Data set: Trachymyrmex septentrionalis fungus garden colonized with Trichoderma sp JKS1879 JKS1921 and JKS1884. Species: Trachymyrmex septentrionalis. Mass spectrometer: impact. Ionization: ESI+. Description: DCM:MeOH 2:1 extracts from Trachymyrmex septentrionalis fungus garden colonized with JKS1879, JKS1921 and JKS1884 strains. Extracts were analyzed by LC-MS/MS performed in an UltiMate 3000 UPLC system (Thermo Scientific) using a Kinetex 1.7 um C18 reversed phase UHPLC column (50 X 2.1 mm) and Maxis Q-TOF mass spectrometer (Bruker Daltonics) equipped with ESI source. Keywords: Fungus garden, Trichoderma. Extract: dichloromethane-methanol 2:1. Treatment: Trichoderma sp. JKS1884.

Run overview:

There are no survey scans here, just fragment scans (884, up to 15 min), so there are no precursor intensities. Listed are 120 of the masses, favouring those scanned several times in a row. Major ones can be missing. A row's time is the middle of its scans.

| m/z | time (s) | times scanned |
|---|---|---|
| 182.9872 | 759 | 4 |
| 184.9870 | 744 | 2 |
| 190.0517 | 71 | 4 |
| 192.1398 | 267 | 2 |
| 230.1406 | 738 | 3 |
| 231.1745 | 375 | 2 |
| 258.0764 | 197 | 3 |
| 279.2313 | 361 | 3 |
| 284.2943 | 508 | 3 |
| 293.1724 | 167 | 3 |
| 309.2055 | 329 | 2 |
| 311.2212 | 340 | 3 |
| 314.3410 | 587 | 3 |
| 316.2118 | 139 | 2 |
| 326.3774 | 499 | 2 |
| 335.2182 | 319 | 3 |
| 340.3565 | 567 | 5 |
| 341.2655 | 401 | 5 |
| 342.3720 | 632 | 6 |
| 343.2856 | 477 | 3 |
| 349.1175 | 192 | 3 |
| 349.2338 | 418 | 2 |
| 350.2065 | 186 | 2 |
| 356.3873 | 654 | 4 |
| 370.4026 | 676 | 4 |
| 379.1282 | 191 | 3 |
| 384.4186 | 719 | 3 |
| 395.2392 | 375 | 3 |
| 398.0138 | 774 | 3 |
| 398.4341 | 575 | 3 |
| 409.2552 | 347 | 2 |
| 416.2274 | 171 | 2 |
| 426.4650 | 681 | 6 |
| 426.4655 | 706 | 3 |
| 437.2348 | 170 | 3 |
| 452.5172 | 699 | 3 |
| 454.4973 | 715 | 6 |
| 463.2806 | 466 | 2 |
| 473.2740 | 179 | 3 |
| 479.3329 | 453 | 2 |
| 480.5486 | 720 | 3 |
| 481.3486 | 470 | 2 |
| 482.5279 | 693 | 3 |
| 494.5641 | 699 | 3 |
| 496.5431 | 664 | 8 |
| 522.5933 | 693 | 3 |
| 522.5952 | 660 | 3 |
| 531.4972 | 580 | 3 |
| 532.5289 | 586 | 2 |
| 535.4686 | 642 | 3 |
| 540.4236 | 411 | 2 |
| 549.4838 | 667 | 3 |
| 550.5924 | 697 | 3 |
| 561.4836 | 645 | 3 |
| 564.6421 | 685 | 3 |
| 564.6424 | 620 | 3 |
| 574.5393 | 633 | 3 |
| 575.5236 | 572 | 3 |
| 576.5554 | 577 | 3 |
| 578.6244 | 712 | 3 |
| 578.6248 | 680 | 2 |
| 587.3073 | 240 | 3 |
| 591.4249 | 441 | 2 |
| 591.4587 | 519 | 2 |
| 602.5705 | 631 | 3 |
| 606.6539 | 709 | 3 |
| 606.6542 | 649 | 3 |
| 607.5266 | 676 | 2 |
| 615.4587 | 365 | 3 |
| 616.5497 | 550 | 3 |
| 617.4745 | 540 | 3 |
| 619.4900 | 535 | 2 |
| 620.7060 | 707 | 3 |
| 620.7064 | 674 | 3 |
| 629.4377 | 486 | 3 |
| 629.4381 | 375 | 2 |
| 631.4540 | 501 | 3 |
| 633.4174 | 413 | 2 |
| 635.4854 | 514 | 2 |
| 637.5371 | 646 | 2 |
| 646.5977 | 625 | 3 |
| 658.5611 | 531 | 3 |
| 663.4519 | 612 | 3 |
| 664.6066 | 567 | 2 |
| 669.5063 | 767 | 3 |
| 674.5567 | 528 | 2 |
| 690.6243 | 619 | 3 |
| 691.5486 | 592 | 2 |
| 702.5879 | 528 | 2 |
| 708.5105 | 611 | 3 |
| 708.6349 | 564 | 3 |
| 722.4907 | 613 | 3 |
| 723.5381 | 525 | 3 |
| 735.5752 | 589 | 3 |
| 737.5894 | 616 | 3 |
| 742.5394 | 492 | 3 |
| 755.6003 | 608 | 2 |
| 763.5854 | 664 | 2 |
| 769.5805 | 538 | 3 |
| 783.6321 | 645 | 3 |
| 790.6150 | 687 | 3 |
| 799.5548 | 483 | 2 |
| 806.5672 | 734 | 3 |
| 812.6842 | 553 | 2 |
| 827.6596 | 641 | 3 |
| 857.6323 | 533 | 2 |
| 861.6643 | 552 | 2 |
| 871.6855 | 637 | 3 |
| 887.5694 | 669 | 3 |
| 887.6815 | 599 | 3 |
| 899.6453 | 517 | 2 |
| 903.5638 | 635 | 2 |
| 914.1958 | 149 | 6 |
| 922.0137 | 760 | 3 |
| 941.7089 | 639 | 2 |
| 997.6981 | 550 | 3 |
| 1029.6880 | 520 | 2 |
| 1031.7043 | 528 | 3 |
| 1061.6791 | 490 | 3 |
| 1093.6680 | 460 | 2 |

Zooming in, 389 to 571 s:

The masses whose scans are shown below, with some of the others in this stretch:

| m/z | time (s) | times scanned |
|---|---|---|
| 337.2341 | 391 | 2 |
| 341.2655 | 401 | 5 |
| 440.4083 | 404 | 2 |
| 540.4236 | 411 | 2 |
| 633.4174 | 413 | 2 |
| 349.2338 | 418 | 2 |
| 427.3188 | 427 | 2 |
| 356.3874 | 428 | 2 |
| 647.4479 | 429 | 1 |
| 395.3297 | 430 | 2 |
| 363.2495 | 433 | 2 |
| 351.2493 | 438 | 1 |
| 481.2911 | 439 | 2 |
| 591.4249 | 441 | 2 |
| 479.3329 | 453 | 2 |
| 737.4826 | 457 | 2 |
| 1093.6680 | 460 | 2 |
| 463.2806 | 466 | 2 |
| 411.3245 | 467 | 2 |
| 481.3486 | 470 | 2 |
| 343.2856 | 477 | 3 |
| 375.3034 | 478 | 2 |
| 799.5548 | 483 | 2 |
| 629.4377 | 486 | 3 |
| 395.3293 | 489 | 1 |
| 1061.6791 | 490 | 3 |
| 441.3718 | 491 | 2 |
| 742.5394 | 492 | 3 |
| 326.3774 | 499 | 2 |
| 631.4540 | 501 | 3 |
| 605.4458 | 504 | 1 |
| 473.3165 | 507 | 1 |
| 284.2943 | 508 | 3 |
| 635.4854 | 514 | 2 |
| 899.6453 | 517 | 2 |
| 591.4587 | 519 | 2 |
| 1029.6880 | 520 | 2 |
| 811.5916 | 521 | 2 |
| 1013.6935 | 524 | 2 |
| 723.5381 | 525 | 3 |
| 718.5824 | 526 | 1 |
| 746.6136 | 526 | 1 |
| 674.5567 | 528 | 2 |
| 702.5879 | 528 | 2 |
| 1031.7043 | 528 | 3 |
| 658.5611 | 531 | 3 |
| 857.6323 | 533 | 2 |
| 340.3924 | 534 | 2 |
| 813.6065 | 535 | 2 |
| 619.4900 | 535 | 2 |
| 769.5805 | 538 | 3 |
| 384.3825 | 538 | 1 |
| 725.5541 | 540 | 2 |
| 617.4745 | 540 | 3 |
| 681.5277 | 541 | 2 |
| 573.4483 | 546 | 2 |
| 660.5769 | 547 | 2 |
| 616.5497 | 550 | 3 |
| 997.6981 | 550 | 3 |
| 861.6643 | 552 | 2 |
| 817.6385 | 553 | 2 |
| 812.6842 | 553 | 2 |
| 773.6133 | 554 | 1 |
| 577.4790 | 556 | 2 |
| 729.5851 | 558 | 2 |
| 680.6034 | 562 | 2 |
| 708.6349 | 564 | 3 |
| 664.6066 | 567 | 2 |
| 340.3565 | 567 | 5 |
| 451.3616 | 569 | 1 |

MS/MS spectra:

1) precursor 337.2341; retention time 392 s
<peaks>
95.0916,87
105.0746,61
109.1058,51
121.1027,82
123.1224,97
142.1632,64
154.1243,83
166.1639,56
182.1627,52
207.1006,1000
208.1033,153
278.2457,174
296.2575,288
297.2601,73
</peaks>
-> Tentatively Dibutyl sebacate, CCCCOC(=O)CCCCCCCCC(=O)OCCCC (C18H34O4, [M+Na]+).
Possible structures for C18H34O4 [M+Na]+ (probability):
Dibutyl sebacate, CCCCOC(=O)CCCCCCCCC(=O)OCCCC 58%
none of these 42%
Peaks:
121.1027 C9H13+
207.1006 C10H16NaO3+

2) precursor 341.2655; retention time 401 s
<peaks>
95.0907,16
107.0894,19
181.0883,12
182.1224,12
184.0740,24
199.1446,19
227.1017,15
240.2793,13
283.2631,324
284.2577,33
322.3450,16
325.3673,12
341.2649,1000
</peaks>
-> Ranked ion formulas (unconfirmed): C20H37O4+, score 0.20. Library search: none.

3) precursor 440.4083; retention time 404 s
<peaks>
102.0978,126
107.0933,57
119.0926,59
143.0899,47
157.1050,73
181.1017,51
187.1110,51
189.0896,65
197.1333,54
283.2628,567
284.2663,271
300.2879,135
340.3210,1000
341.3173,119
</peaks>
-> C27H54NO3+; most likely C27H53NO3 as [M+H]+. No structure assigned. A better scan would help confirm this.
Possible structures for C27H53NO3 [M+H]+ (probability):
CCCCCCCCCCCCCCCC(=O)OCCN1C(C)(C)CC(O)CC1(C)C (in silico) 18%
none of these 82%
Peaks:
283.2628 C18H35O2+
340.3210 C21H42NO2+

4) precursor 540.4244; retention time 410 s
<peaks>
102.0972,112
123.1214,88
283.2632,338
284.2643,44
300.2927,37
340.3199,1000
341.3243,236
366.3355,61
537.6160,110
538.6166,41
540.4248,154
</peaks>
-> Composition C31H58NO6+; not identified further. A better scan would help confirm this.

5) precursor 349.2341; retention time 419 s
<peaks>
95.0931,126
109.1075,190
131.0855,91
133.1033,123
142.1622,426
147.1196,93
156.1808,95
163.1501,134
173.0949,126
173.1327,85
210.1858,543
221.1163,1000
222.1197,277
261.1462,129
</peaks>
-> Tentative composition C19H34NaO4+. A better scan would help confirm this. Much of the strong signal is not assigned to this ion.

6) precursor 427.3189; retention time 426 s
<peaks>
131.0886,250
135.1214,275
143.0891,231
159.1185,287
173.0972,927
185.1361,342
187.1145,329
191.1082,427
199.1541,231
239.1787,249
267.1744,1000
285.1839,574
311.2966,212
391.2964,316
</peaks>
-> By mass alone: 159.1185 C12H15+. No confident formula. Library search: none.

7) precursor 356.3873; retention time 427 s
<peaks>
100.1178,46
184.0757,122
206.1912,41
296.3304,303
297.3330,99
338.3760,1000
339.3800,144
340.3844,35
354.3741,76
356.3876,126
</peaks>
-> Composition C23H50NO+; not identified further. A better scan would help confirm this.

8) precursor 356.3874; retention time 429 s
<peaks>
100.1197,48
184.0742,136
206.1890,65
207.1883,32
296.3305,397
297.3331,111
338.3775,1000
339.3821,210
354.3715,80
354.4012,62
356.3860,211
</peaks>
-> C23H50NO+; most likely C23H49NO as [M+H]+. No structure assigned.
Peaks:
296.3305 C20H42N+ (C3H8O lost)
338.3775 C23H48N+ (H2O lost)

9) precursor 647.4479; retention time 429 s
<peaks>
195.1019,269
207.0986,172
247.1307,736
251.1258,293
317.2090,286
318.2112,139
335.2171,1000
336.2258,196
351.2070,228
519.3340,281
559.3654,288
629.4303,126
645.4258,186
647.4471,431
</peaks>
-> Tentative composition C36H64NaO8+. This spectrum alone may not be enough to confirm it.
Peaks:
195.1019 C11H15O3+
247.1307 C13H20NaO3+
251.1258 C12H20NaO4+
317.2090 C18H30NaO3+
519.3340 C28H48NaO7+
559.3654 C31H52NaO7+ (C5H12O lost)
647.4471 C36H64NaO8+ precursor

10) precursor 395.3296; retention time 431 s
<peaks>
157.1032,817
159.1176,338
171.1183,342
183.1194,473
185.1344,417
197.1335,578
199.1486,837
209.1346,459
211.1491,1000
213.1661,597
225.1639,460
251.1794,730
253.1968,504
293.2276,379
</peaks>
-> Composition C28H43O+; not identified further.
Peaks:
157.1032 C12H13+
159.1176 C12H15+
171.1183 C13H15+
185.1344 C14H17+
197.1335 C15H17+
199.1486 C15H19+
209.1346 C16H17+
211.1491 C16H19+
213.1661 C16H21+
225.1639 C17H21+
251.1794 C19H23+
253.1968 C19H25+
293.2276 C22H29+

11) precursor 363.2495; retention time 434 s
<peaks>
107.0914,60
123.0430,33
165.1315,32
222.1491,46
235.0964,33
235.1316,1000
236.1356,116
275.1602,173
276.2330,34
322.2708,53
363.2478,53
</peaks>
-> Tentative composition C20H36NaO4+.
Peaks:
235.1316 C12H20NaO3+

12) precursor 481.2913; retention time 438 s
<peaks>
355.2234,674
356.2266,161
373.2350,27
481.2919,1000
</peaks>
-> Tentative composition C28H42NaO5+. A better scan would help confirm this.

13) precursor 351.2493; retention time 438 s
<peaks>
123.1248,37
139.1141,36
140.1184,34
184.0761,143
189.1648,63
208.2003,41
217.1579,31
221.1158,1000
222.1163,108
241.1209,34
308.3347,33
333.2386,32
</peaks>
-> Ranked ion formulas (unconfirmed): C16H35N2O6+, score 0.19. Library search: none.

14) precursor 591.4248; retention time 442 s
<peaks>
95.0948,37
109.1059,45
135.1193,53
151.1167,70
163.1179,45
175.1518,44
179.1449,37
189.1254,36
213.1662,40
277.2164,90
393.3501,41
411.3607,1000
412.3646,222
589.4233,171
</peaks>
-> Composition C35H59O7+; not identified further. A better scan would help confirm this.

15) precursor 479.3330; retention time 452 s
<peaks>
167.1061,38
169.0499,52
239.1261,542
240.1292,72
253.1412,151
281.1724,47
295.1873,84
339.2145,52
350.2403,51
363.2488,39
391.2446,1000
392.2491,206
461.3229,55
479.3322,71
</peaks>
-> Ranked ion formulas (unconfirmed): C23H47N2O8+, score 0.22. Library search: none.

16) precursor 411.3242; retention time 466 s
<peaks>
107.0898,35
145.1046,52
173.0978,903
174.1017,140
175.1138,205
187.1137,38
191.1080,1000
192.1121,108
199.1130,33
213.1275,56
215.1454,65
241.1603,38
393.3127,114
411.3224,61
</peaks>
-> Composition C28H43O2+; not identified further. Class: Steroids and steroid derivatives.
Peaks:
173.0978 C12H13O+
175.1138 C12H15O+
191.1080 C12H15O2+
213.1275 C15H17O+
215.1454 C15H19O+

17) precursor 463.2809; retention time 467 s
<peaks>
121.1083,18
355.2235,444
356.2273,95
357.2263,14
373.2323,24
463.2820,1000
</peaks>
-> C28H40NaO4+; most likely C28H40O4 as [M+Na]+. No structure assigned. A better scan would help confirm this.
Possible structures for C28H40O4 [M+Na]+ (probability):
Jiangxienone, CC(C)C(C)C=CC(C)C1CCC2C(=CC(=O)OC3(C)CCC=CC3=O)C(=O)CCC21C 33%
CC(C)C(C)CCC(C)C1C=CC2C(=CC(=O)OC3(C)CCC=CC3=O)C(=O)CCC21C (in silico) 4%
none of these 63%
Peaks:
355.2235 C21H32NaO3+
463.2820 C28H40NaO4+ precursor

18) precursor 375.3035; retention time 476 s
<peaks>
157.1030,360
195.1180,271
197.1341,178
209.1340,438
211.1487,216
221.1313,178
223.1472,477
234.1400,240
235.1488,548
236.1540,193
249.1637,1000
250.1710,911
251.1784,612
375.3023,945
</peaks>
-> By mass alone: 157.1030 C12H13+. Ranked ion formulas (unconfirmed): C20H43N2O2S+, score 0.10. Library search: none.

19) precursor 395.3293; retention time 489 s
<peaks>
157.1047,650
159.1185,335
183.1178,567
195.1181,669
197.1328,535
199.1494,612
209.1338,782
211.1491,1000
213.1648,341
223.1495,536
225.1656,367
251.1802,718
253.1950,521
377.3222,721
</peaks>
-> Composition C28H43O+; not identified further.
Peaks:
159.1185 C12H15+
183.1178 C14H15+
195.1181 C15H15+
197.1328 C15H17+
199.1494 C15H19+
209.1338 C16H17+
211.1491 C16H19+
213.1648 C16H21+
223.1495 C17H19+
225.1656 C17H21+
251.1802 C19H23+
253.1950 C19H25+
377.3222 C28H41+ (H2O lost)

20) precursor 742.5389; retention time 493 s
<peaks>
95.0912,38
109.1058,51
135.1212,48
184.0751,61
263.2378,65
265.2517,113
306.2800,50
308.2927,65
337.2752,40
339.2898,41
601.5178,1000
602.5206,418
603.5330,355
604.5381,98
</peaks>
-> Composition C41H77NO8P+; not identified further.
Peaks:
184.0751 C5H15NO4P+
263.2378 C18H31O+
306.2800 C20H36NO+
339.2898 C21H39O3+

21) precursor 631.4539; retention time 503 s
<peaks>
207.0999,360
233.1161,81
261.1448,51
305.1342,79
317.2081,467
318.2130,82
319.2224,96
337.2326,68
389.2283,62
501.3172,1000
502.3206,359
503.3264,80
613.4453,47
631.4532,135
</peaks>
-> No confident formula. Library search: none.

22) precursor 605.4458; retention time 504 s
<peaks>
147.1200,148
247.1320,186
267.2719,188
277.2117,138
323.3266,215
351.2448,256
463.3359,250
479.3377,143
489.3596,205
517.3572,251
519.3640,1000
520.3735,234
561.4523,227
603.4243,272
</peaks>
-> No confident formula. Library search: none.

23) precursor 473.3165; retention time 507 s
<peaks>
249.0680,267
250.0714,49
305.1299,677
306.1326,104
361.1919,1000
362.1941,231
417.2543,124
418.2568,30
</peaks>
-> C29H46O3P+; most likely C29H45O3P as [M+H]+. No structure assigned. Class: Benzene and substituted derivatives.
Possible structures for C29H45O3P [M+H]+ (probability):
CC(C)(C)c1ccc(OP(C)(=O)Oc2ccc(C(C)(C)C)cc2C(C)(C)C)c(C(C)(C)C)c1 25%
bis(2,4-ditert-butylphenyl) methyl phosphite, COP(Oc1ccc(C(C)(C)C)cc1C(C)(C)C)Oc1ccc(C(C)(C)C)cc1C(C)(C)C 14%
Cc1cc(C(C)(C)C)c(OP(O)Oc2ccc(C(C)(C)C)cc2C(C)(C)C)c(C(C)(C)C)c1 11%
none of these 50%
Peaks:
249.0680 C13H14O3P+
305.1299 C17H22O3P+
361.1919 C21H30O3P+
417.2543 C25H38O3P+ (C4H8 lost)

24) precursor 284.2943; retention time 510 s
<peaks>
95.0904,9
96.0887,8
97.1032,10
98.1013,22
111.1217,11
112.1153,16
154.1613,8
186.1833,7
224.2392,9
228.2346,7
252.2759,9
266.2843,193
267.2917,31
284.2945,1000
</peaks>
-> C18H38NO+; most likely C18H37NO as [M+H]+. No structure assigned.
Possible structures for C18H37NO [M+H]+ (probability):
N-octadecylidenehydroxylamine, CCCCCCCCCCCCCCCCCC=NO 32%
N-octadecan-2-ylidenehydroxylamine, CCCCCCCCCCCCCCCCC(C)=NO 13%
none of these 55%
Peaks:
224.2392 C15H30N+ (C3H8O lost)
266.2843 C18H36N+ (H2O lost)
284.2945 C18H38NO+ precursor

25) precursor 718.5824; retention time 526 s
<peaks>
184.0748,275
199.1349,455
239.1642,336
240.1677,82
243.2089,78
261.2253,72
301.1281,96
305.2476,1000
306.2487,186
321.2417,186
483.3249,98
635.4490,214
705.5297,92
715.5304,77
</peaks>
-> Tentative composition C40H80NO9+. This spectrum alone may not be enough to confirm it.
Peaks:
199.1349 C11H19O3+
239.1642 C14H23O3+
301.1281 C14H21O7+
305.2476 C20H33O2+
321.2417 C20H33O3+

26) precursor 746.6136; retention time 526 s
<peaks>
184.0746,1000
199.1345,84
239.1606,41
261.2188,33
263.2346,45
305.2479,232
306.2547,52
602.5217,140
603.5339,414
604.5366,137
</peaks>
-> Tentative composition C41H85N3O6P+.
Peaks:
184.0746 C5H15NO4P+
199.1345 C11H19O3+
263.2346 C13H31N2O3+
305.2479 C20H33O2+
306.2547 C18H32N3O+

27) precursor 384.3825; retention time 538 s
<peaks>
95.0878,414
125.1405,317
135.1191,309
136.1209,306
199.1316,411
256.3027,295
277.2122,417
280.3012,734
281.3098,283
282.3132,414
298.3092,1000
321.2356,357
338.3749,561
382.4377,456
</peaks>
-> Tentative composition C24H50NO2+.

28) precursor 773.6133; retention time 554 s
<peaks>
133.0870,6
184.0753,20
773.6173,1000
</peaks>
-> Tentatively the lipid SM 38:2;O3 (C43H85N2O7P, [M+H]+).

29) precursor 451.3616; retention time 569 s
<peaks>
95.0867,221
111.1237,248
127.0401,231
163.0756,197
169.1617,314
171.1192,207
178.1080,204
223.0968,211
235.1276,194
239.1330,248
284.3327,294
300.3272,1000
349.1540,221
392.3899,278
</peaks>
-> By mass alone: 95.0867 C7H11+. No confident formula. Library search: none.

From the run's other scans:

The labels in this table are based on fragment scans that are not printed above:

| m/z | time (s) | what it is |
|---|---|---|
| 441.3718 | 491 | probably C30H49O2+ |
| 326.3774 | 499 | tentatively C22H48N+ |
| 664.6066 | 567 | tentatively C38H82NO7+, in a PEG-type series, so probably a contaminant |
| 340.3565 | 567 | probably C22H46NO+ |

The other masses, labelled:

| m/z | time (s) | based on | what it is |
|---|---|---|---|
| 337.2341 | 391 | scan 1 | tentatively Dibutyl sebacate, C18H34O4 [M+Na]+, usually a lab contaminant |
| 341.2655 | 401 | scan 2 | unassigned |
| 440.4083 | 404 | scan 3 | probably C27H53NO3 [M+H]+ |
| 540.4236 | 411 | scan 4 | probably C31H58NO6+ |
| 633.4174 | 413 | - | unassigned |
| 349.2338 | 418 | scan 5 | tentatively C19H34NaO4+ (the spectrum may be mixed) |
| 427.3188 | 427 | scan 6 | unassigned |
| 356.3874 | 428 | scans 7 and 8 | probably C23H49NO [M+H]+ |
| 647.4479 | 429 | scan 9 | tentatively C36H64NaO8+ |
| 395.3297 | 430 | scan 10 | C28H43O+ |
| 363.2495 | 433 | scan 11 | tentatively C20H36NaO4+ |
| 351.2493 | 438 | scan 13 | unassigned |
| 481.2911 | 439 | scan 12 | tentatively C28H42NaO5+ |
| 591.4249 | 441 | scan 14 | probably C35H59O7+ |
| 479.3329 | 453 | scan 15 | unassigned |
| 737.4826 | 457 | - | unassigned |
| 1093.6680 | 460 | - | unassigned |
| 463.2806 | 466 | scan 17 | probably C28H40O4 [M+Na]+ |
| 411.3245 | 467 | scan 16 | C28H43O2+ |
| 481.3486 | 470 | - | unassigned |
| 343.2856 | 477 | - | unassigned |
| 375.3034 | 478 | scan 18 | unassigned |
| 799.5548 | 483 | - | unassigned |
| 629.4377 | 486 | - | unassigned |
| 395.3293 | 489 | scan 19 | C28H43O+ |
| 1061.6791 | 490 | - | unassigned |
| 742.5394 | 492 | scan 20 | C41H77NO8P+ |
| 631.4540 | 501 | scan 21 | unassigned |
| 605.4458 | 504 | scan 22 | unassigned |
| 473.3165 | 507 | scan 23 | probably C29H45O3P [M+H]+ |
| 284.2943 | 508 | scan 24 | probably C18H37NO [M+H]+ |
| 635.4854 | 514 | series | likely an ethoxylated polymer, in a series with steps of C2H4O |
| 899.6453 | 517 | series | likely an ethoxylated polymer, in a series with steps of C2H4O |
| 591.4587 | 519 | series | likely an ethoxylated polymer, in a series with steps of C2H4O |
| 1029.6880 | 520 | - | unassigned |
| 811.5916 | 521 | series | likely an ethoxylated polymer, in a series with steps of C2H4O |
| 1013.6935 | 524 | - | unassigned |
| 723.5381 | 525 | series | likely an ethoxylated polymer, in a series with steps of C2H4O |
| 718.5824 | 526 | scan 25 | tentatively C40H80NO9+ |
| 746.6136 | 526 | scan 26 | tentatively C41H85N3O6P+ |
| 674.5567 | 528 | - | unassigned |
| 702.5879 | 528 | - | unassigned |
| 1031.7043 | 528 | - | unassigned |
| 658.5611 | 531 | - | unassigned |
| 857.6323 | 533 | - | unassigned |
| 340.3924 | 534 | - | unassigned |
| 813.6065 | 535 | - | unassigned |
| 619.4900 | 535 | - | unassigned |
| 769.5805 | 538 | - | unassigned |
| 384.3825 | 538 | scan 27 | tentatively C24H50NO2+ |
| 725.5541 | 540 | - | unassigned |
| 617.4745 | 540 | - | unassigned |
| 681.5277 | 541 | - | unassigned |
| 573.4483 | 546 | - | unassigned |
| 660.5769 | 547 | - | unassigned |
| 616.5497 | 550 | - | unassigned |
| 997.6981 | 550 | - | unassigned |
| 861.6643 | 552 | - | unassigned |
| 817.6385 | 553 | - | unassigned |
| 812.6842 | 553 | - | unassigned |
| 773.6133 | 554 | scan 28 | tentatively SM 38:2;O3, C43H85N2O7P [M+H]+ |
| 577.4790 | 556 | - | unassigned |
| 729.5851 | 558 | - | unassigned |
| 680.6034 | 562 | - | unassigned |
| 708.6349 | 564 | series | likely an ethoxylated polymer, in a series with steps of C2H4O |
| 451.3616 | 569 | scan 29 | unassigned |